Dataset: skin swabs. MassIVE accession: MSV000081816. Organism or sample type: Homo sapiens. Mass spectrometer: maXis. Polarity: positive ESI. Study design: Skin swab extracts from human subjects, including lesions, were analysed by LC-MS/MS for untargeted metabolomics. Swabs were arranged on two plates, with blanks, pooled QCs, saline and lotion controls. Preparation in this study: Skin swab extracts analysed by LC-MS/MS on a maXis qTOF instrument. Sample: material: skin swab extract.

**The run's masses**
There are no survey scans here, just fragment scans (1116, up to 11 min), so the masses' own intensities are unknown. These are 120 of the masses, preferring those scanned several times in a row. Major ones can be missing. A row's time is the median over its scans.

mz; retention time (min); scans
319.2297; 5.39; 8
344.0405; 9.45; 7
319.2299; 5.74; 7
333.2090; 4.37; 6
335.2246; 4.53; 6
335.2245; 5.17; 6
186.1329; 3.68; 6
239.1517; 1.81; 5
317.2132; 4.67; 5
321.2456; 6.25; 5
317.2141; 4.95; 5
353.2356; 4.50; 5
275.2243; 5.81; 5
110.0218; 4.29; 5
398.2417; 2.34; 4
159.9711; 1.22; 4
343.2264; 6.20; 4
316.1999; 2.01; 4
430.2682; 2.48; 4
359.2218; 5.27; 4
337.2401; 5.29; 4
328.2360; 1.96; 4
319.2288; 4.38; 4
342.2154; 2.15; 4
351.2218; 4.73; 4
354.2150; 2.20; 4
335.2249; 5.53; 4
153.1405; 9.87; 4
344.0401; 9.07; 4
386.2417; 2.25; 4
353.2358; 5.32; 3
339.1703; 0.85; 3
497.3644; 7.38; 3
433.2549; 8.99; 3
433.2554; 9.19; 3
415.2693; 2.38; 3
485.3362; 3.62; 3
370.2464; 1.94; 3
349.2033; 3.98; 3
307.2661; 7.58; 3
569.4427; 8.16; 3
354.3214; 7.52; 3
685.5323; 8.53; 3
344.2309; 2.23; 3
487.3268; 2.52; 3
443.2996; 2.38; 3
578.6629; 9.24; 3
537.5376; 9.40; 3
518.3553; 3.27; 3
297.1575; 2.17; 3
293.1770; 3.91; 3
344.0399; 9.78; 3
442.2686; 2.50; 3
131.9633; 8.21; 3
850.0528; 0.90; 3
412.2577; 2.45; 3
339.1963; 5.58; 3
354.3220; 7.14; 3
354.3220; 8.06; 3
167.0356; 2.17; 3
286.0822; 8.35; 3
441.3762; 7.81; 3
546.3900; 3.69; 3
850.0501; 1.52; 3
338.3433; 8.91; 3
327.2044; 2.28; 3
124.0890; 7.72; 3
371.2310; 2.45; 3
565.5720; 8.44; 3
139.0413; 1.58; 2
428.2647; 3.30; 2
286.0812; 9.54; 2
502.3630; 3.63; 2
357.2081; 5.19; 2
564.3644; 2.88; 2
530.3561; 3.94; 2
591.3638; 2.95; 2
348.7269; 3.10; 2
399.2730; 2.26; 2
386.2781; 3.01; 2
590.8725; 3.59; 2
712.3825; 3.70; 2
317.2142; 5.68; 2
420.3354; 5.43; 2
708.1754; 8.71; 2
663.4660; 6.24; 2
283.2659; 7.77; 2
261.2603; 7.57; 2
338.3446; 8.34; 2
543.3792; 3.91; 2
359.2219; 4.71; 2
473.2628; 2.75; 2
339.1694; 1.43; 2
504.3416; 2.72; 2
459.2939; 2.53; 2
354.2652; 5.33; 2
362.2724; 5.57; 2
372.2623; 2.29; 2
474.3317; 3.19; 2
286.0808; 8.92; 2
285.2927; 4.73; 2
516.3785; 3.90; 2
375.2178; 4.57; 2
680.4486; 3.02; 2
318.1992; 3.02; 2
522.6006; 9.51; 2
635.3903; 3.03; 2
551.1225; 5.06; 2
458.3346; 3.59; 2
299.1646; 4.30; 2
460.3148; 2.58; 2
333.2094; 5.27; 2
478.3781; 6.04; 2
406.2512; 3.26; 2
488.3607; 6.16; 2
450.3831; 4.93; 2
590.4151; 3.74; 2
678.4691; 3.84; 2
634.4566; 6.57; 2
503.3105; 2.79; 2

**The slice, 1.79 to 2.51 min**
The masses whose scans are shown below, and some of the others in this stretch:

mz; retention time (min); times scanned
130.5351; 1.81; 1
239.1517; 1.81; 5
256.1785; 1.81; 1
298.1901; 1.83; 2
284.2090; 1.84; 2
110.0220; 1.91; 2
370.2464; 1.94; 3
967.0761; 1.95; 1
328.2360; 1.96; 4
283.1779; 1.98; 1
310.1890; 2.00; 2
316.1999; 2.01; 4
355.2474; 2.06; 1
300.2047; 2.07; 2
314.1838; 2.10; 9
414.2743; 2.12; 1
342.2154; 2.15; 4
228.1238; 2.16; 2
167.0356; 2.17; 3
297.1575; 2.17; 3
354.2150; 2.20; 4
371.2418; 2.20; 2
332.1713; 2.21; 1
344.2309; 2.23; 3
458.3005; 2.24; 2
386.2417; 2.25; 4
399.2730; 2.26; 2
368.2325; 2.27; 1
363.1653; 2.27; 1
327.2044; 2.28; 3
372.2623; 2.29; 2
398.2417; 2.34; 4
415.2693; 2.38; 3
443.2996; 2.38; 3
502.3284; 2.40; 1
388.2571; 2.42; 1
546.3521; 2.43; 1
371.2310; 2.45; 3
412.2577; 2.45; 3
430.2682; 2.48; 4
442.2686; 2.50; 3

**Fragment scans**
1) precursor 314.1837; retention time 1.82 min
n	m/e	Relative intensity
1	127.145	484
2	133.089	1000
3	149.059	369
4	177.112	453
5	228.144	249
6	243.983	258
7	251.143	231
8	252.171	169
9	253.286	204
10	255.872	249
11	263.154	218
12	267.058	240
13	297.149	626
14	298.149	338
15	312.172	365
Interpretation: Best ion formula, uncertain: C12H28NO8+. A better scan would help confirm this. Some main peaks are unassigned, so the spectrum may be mixed.

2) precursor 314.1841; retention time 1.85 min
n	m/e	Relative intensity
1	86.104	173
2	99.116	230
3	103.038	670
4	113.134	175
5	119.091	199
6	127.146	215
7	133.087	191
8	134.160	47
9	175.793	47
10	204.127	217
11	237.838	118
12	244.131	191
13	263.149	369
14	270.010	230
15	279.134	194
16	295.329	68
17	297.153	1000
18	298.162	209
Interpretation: C12H28NO8+; most likely C12H24O8 as [M+NH4]+. No structure assigned. A better scan would help confirm this.
Peak formulas, by exact mass: 99.116 C7H15+ | 103.038 C4H7O3+ | 113.134 C8H17+ | 127.146 C9H19+ | 133.087 C6H13O3+ | 297.153 C12H25O8+ (NH3 lost)

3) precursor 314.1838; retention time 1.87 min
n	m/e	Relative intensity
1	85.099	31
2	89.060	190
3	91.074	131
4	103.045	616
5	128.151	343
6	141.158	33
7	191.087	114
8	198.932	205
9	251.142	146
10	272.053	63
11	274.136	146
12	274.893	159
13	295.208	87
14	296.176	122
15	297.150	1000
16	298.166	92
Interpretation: Best ion formula, uncertain: C12H28NO8+. A better scan would help confirm this. Some main peaks are unassigned, so the spectrum may be mixed.

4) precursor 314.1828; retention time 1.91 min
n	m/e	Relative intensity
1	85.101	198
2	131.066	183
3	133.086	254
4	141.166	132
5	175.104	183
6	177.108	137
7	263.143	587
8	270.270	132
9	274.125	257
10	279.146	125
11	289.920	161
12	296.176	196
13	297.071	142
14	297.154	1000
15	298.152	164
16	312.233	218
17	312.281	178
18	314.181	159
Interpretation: Best ion formula, uncertain: C12H28NO8+. A better scan would help confirm this.

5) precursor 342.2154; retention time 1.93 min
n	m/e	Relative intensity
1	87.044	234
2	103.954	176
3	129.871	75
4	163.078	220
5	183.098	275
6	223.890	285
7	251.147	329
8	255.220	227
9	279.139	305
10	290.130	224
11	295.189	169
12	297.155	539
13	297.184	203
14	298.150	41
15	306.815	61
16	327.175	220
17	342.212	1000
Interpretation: Mass differences fit C2H7N to 297.155. Low-mass fragments fit 87.044 C4H7O2+.

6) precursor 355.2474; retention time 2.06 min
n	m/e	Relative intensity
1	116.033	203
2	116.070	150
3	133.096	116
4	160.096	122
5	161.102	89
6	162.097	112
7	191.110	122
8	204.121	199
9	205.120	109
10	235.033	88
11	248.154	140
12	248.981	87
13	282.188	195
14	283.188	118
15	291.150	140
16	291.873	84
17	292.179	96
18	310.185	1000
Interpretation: Low-mass fragments fit 116.070 C5H10NO2+, 116.033 C4H6NO3+.

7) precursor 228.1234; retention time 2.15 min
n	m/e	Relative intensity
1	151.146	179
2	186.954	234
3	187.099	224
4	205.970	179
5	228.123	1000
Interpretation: Best ion formula, uncertain: C9H19NNaO4+. This ion alone may not settle the call.

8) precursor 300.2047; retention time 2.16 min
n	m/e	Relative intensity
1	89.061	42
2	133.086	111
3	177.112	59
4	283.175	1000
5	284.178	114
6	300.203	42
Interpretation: [M+NH4]+ of C12H26O7: Hexaethylene glycol, OCCOCCOCCOCCOCCOCCO.
Structure candidates for C12H26O7 [M+NH4]+, most likely first: 0.96 Hexaethylene glycol, OCCOCCOCCOCCOCCOCCO | 0.04 other
Peak formulas, by exact mass: 89.061 C4H9O2+ from *CCOCCO | 133.086 C6H13O3+ from *CCOCCOCCO | 283.175 C12H27O7+ (NH3 lost) | 300.203 precursor

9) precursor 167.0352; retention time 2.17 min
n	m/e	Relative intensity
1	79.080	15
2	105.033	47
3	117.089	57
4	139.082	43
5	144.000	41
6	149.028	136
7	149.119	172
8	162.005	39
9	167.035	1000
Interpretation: Best ion formula, uncertain: C8H7O4+. A better scan would help confirm this.

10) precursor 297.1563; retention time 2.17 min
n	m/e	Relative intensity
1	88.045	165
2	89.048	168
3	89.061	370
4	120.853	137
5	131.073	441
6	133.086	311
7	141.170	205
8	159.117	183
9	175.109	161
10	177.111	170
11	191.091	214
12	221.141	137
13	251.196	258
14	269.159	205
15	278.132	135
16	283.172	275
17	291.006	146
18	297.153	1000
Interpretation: This mass peaks at the same time as that of scan 2, and the two masses fit one molecule, C12H24O8, as [M+NH4]+ there and [M+H]+ here. From this scan alone: Mass differences fit CO to 269.159. Low-mass fragments fit 89.061 C4H9O2+. Commonly read as 89.061 (polyethylene glycol unit), though other structures fit.

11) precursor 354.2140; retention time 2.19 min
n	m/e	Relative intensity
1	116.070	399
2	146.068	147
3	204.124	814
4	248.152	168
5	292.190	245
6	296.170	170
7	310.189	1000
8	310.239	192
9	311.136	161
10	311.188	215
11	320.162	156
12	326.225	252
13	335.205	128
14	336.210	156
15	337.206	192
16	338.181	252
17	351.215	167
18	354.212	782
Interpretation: C15H32NO8+; most likely C15H31NO8 as [M+H]+. No structure assigned. A better scan would help confirm this.
Peak formulas, by exact mass: 116.070 C5H10NO2+ | 204.124 C9H18NO4+ | 248.152 C11H22NO5+ | 296.170 C12H26NO7+ (C3H6O lost) | 310.189 C13H28NO7+ (C2H4O lost) | 338.181 C14H28NO8+ (CH4 lost) | 354.212 precursor

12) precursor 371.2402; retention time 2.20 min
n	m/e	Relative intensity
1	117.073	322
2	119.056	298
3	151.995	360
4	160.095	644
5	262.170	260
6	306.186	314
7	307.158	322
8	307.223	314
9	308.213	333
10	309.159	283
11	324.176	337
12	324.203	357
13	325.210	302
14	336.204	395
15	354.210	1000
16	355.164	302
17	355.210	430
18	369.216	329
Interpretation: Comes out with scan 11, and the two masses fit one molecule, C15H31NO8, as [M+H]+ there and [M+NH4]+ here. So this ion is probably C15H35N2O8+.
Peak formulas, by exact mass: 160.095 C7H14NO3+ | 307.223 C14H31N2O5+ (CH2O2 + H2O lost) | 324.203 C14H30NO7+ (CH5NO lost) | 336.204 C15H30NO7+ (H2O + NH3 lost) | 354.210 C15H32NO8+ (NH3 lost) | 355.210 C14H31N2O8+ (CH4 lost)

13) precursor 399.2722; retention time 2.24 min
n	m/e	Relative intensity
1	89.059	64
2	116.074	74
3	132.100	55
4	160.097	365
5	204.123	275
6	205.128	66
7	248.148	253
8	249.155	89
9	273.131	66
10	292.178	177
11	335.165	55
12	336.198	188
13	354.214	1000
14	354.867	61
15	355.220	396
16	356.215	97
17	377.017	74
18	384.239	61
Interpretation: Mass differences fit C2H7N to 354.214. Low-mass fragments fit 89.059 C4H9O2+.

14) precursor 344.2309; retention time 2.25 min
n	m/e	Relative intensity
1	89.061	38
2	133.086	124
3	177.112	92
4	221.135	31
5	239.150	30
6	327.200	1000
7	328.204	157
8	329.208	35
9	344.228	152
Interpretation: [M+NH4]+ of C14H30O8: heptaethylene glycol, OCCOCCOCCOCCOCCOCCOCCO. Likely class: Organooxygen compounds.
Structure candidates for C14H30O8 [M+NH4]+, most likely first: 0.97 heptaethylene glycol, OCCOCCOCCOCCOCCOCCOCCO | 0.03 other
Peak formulas, by exact mass: 133.086 C6H13O3+ from *CCOCCOCCO | 177.112 C8H17O4+ from *CCOCCOCCOCCO | 327.200 C14H31O8+ (NH3 lost) | 344.228 precursor

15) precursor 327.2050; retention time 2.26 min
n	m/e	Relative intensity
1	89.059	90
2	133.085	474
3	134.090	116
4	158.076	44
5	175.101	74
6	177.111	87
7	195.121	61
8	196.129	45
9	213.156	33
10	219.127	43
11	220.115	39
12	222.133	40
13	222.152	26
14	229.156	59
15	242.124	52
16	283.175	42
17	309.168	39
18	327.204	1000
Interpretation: Appears at about the same time as scan 14, and together they fit one molecule, C14H30O8, as [M+NH4]+ there and [M+H]+ here. [M+H]+ of C14H30O8; best candidate, uncertain: heptaethylene glycol, OCCOCCOCCOCCOCCOCCOCCO. Likely class: Organooxygen compounds. A better scan would help confirm this.
Structure candidates for C14H30O8 [M+H]+, most likely first: 0.65 heptaethylene glycol, OCCOCCOCCOCCOCCOCCOCCO | 0.35 other
Peak formulas, by exact mass: 89.059 C4H9O2+ | 133.085 C6H13O3+ | 177.111 C8H17O4+ | 195.121 C8H19O5+ | 283.175 C12H27O7+ (C2H4O lost) | 327.204 precursor

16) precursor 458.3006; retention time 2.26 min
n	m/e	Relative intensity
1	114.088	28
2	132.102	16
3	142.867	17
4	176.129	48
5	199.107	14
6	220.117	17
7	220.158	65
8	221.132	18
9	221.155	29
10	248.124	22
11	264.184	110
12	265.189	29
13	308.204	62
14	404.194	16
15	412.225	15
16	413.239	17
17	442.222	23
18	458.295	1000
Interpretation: Best ion formula, uncertain: C20H44NO10+. A better scan would help confirm this.

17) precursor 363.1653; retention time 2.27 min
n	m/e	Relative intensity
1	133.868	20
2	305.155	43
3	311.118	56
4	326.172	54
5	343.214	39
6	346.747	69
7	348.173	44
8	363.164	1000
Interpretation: Best ion formula, uncertain: C15H24N4NaO5+. This ion alone may not settle the call.

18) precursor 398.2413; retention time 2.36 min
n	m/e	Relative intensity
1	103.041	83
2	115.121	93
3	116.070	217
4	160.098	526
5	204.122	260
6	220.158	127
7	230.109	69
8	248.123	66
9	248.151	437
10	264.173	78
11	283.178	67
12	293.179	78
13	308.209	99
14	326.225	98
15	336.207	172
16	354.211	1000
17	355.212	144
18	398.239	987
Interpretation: C17H36NO9+; most likely C17H35NO9 as [M+H]+. No structure assigned. A better scan would help confirm this.
Peak formulas, by exact mass: 116.070 C5H10NO2+ | 160.098 C7H14NO3+ | 204.122 C9H18NO4+ | 248.151 C11H22NO5+ | 308.209 C14H30NO6+ (C3H6O3 lost) | 354.211 C15H32NO8+ (C2H4O lost) | 398.239 precursor

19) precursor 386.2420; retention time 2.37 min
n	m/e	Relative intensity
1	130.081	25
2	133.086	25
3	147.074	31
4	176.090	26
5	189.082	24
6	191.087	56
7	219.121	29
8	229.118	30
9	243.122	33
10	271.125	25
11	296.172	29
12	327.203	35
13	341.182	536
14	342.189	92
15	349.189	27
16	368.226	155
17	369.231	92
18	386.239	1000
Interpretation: Best ion formula, uncertain: C20H33N3NaO3+. A better scan would help confirm this.
Peak formulas, by exact mass: 191.087 C15H11+ | 229.118 C13H18NaO2+ | 341.182 C18H26N2NaO3+ (C2H7N lost) | 368.226 C20H31N3NaO2+ (H2O lost) | 386.239 precursor

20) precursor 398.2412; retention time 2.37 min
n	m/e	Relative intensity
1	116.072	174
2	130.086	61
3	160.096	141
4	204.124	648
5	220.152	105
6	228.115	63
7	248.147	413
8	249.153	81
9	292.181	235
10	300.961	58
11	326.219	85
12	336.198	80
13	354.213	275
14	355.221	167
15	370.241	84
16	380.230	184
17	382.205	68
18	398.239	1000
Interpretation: C17H36NO9+; most likely C17H35NO9 as [M+H]+. No structure assigned. A better scan would help confirm this.
Structure candidates for C17H35NO9 [M+H]+, most likely first: 0.10 O=CN(CCOCCOCCOCCO)CCOCCOCCOCCO (in silico) | 0.90 other
Peak formulas, by exact mass: 116.072 C5H10NO2+ | 130.086 C6H12NO2+ | 160.096 C7H14NO3+ | 204.124 C9H18NO4+ | 220.152 C10H22NO4+ | 248.147 C11H22NO5+ | 326.219 C14H32NO7+ (C3H4O2 lost) | 336.198 C15H30NO7+ (C2H6O2 lost) | 354.213 C15H32NO8+ (C2H4O lost) | 370.241 C16H36NO8+ (CO lost) | 380.230 C17H34NO8+ (H2O lost) | 382.205 C16H32NO9+ (CH4 lost) | 398.239 precursor

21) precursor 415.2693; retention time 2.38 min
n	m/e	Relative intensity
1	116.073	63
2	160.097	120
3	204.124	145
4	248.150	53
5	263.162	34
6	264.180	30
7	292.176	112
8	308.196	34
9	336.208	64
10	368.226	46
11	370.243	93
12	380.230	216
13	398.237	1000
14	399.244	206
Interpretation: Appears at about the same time as scan 18, and the two masses fit one molecule, C17H35NO9, as [M+H]+ there and [M+NH4]+ here. That would make the ion C17H39N2O9+.
Structure candidates for C17H35NO9 [M+NH4]+, most likely first: 0.06 O=CNCCOCCOCCOCCOCCOCCOCCOCCO (in silico) | 0.06 O=CN(CCOCCOCCOCCO)CCOCCOCCOCCO (in silico) | 0.88 other
Peak formulas, by exact mass: 160.097 C7H14NO3+ | 204.124 C9H18NO4+ | 368.226 C16H34NO8+ (CH5NO lost) | 370.243 C16H36NO8+ (CH3NO lost) | 380.230 C17H34NO8+ (H2O + NH3 lost) | 398.237 C17H36NO9+ (NH3 lost)

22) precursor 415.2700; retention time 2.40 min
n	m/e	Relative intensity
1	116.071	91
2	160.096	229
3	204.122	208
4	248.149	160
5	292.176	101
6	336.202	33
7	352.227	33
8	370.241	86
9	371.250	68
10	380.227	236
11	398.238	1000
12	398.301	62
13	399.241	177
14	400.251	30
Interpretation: Appears at about the same time as scan 18, and together they fit one molecule, C17H35NO9, as [M+H]+ there and [M+NH4]+ here. The ion is then C17H39N2O9+.
Structure candidates for C17H35NO9 [M+NH4]+, most likely first: 0.06 O=CNCCOCCOCCOCCOCCOCCOCCOCCO (in silico) | 0.06 O=CN(CCOCCOCCOCCO)CCOCCOCCOCCO (in silico) | 0.88 other
Peak formulas, by exact mass: 116.071 C5H10NO2+ | 160.096 C7H14NO3+ | 204.122 C9H18NO4+ | 370.241 C16H36NO8+ (CH3NO lost) | 380.227 C17H34NO8+ (H2O + NH3 lost) | 398.238 C17H36NO9+ (NH3 lost)

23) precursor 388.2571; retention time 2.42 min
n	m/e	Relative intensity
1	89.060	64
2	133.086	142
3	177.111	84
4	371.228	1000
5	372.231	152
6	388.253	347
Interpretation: Likely Octaethylene glycol, OCCOCCOCCOCCOCCOCCOCCOCCO (C16H34O9, [M+NH4]+).
Structure candidates for C16H34O9 [M+NH4]+, most likely first: 0.89 Octaethylene glycol, OCCOCCOCCOCCOCCOCCOCCOCCO | 0.11 other
Peak formulas, by exact mass: 89.060 C4H9O2+ from *CCOCCO | 133.086 C6H13O3+ from *CCOCCOCCO | 177.111 C8H17O4+ from *CCOCCOCCOCCO | 371.228 C16H35O9+ (NH3 lost) | 388.253 precursor

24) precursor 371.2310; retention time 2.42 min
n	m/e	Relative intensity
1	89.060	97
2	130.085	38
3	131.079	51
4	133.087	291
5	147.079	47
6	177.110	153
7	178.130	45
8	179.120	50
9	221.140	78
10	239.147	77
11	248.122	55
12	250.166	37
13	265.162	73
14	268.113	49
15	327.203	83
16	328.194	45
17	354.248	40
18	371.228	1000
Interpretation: Elutes with scan 23, and the two masses fit one molecule, C16H34O9, as [M+NH4]+ there and [M+H]+ here. That would make the ion C16H35O9+.
Peak formulas, by exact mass: 89.060 C4H9O2+ | 133.087 C6H13O3+ | 147.079 C10H11O+ | 221.140 C10H21O5+ | 239.147 C10H23O6+ | 265.162 C12H25O6+ | 327.203 C14H31O8+ (C2H4O lost) | 371.228 precursor

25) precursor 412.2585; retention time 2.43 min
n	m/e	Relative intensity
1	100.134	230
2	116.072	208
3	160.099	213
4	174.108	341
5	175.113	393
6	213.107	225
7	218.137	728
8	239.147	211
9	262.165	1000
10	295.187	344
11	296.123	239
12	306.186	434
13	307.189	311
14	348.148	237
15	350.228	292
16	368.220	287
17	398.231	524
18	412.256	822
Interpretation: Low-mass fragments fit 116.072 C5H10NO2+.

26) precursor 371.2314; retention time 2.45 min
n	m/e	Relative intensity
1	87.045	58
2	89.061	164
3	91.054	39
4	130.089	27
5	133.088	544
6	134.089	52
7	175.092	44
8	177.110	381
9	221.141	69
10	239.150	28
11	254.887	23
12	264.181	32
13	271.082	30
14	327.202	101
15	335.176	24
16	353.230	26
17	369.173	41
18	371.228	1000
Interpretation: Comes out with scan 23, and together they fit one molecule, C16H34O9, as [M+NH4]+ there and [M+H]+ here. Likely Octaethylene glycol, OCCOCCOCCOCCOCCOCCOCCOCCO (C16H34O9, [M+H]+).
Structure candidates for C16H34O9 [M+H]+, most likely first: 0.82 Octaethylene glycol, OCCOCCOCCOCCOCCOCCOCCOCCO | 0.18 other
Peak formulas, by exact mass: 87.045 C4H7O2+ | 89.061 C4H9O2+ from *CCOCCO | 91.054 C7H7+ | 133.088 C6H13O3+ from *CCOCCOCCO | 177.110 C8H17O4+ from *CCOCCOCCOCCO | 239.150 C10H23O6+ from *OCCOCCOCCOCCOCCO | 327.202 C14H31O8+ (C2H4O lost)

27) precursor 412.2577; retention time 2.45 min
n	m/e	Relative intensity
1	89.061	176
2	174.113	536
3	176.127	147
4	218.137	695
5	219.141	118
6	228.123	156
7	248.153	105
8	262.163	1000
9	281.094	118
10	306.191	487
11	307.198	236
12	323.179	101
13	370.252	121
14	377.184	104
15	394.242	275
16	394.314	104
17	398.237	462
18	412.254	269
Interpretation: Best ion formula, uncertain: C18H38NO9+. This ion alone may not settle the call.
Peak formulas, by exact mass: 89.061 C4H9O2+ | 174.113 C8H16NO3+ | 176.127 C8H18NO3+ | 218.137 C10H20NO4+ | 262.163 C12H24NO5+ | 306.191 C14H28NO6+ | 394.242 C18H36NO8+ (H2O lost) | 398.237 C17H36NO9+ (CH2 lost) | 412.254 precursor

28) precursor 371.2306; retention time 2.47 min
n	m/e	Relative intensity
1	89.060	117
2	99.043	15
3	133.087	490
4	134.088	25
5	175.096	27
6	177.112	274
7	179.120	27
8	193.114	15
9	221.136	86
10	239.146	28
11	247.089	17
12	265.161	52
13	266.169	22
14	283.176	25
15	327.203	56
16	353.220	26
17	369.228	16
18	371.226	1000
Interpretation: Elutes with scan 23, and together they fit one molecule, C16H34O9, as [M+NH4]+ there and [M+H]+ here. Likely Octaethylene glycol, OCCOCCOCCOCCOCCOCCOCCOCCO (C16H34O9, [M+H]+).
Structure candidates for C16H34O9 [M+H]+, most likely first: 0.83 Octaethylene glycol, OCCOCCOCCOCCOCCOCCOCCOCCO | 0.17 other
Peak formulas, by exact mass: 89.060 C4H9O2+ from *CCOCCO | 133.087 C6H13O3+ from *CCOCCOCCO | 175.096 C8H15O4+ | 177.112 C8H17O4+ from *CCOCCOCCOCCO | 221.136 C10H21O5+ from *CCOCCOCCOCCOCCO | 239.146 C10H23O6+ from *OCCOCCOCCOCCOCCO | 265.161 C12H25O6+ from *CCOCCOCCOCCOCCOCCO | 283.176 C12H27O7+ from *OCCOCCOCCOCCOCCOCCO | 327.203 C14H31O8+ (C2H4O lost) | 353.220 C16H33O8+ (H2O lost) | 371.226 precursor

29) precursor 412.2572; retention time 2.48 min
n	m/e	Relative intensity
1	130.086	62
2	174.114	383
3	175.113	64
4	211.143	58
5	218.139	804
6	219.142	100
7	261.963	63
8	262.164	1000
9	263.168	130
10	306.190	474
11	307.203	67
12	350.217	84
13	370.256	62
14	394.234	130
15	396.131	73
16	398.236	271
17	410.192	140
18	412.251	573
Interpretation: Best ion formula, uncertain: C18H38NO9+. This ion alone may not settle the call.
Peak formulas, by exact mass: 130.086 C6H12NO2+ | 175.113 C12H15O+ | 218.139 C10H20NO4+ | 262.164 C12H24NO5+ | 306.190 C14H28NO6+ | 350.217 C16H32NO7+ (C2H6O2 lost) | 398.236 C17H36NO9+ (CH2 lost) | 412.251 precursor

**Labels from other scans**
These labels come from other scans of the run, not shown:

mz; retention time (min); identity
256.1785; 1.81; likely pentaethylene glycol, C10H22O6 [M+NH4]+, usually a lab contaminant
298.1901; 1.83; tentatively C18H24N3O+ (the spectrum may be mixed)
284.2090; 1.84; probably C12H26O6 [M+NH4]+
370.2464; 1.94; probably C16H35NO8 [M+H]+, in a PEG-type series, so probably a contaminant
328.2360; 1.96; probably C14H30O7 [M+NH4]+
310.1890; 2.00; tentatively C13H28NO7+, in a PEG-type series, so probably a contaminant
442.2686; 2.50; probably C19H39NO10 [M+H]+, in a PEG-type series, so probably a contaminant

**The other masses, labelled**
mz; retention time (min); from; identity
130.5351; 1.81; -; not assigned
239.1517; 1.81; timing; probably [M+H]+ of the molecule that gives 256.1785 (likely pentaethylene glycol), usually a lab contaminant
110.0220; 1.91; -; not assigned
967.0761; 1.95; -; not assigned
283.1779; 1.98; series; probably an ethoxylated polymer, in a series with steps of C2H4O
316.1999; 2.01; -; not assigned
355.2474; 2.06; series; probably an ethoxylated polymer, in a series with steps of C2H4O
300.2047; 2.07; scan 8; Hexaethylene glycol, C12H26O7 [M+NH4]+, usually a lab contaminant
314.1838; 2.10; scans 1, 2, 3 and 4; probably C12H24O8 [M+NH4]+
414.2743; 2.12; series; probably an ethoxylated polymer, in a series with steps of C2H4O
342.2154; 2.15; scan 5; not assigned
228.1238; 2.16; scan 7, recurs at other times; tentatively C9H19NNaO4+ (perhaps background, or a peak's tail)
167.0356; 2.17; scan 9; tentatively C8H7O4+
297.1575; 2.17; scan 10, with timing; probably [M+H]+ of the molecule that gives 314.1838 (C12H24O8)
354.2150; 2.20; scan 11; probably C15H31NO8 [M+H]+, in a PEG-type series, so probably a contaminant
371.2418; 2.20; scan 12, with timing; probably [M+NH4]+ of the molecule that gives 354.2150 (C15H31NO8), in a PEG-type series, so probably a contaminant
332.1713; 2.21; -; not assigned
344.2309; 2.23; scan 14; heptaethylene glycol, C14H30O8 [M+NH4]+, usually a lab contaminant
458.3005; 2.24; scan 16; tentatively C20H44NO10+, in a PEG-type series, so probably a contaminant
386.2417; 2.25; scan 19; tentatively C20H33N3NaO3+
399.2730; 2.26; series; probably an ethoxylated polymer, in a series with steps of C2H4O
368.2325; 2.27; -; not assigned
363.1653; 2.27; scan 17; tentatively C15H24N4NaO5+
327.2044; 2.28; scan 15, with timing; probably [M+H]+ of the molecule that gives 344.2309 (heptaethylene glycol), usually a lab contaminant
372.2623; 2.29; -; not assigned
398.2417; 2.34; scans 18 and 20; probably C17H35NO9 [M+H]+, in a PEG-type series, so probably a contaminant
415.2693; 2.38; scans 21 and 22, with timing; probably [M+NH4]+ of the molecule that gives 398.2417 (C17H35NO9), in a PEG-type series, so probably a contaminant
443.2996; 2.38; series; probably an ethoxylated polymer, in a series with steps of C2H4O
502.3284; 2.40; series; probably an ethoxylated polymer, in a series with steps of C2H4O
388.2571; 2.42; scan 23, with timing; probably [M+NH4]+ of the molecule that gives 371.2310 (likely Octaethylene glycol), usually a lab contaminant
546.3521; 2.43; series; probably an ethoxylated polymer, in a series with steps of C2H4O
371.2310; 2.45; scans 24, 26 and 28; likely Octaethylene glycol, C16H34O9 [M+H]+, usually a lab contaminant
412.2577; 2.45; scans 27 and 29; tentatively C18H38NO9+
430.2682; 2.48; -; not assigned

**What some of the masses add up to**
- At 1.81 min, 2 masses probably come from one molecule, likely pentaethylene glycol (C10H22O6), usually a lab contaminant: 256.1785 [M+NH4]+ and 239.1517 [M+H]+.
- At 2.10 min, 2 masses probably come from one molecule, C12H24O8: 314.1838 [M+NH4]+ and 297.1575 [M+H]+.
- At 2.20 min, 2 masses probably come from one molecule, C15H31NO8, in a PEG-type series, so probably a contaminant: 354.2150 [M+H]+ and 371.2418 [M+NH4]+.
- At 2.23 min, 2 masses probably come from one molecule, heptaethylene glycol (C14H30O8), usually a lab contaminant: 344.2309 [M+NH4]+ and 327.2044 [M+H]+.
- At 2.34 min, 2 masses probably come from one molecule, C17H35NO9, in a PEG-type series, so probably a contaminant: 398.2417 [M+H]+ and 415.2693 [M+NH4]+.
- At 2.45 min, 2 masses probably come from one molecule, likely Octaethylene glycol (C16H34O9), usually a lab contaminant: 371.2310 [M+H]+ and 388.2571 [M+NH4]+.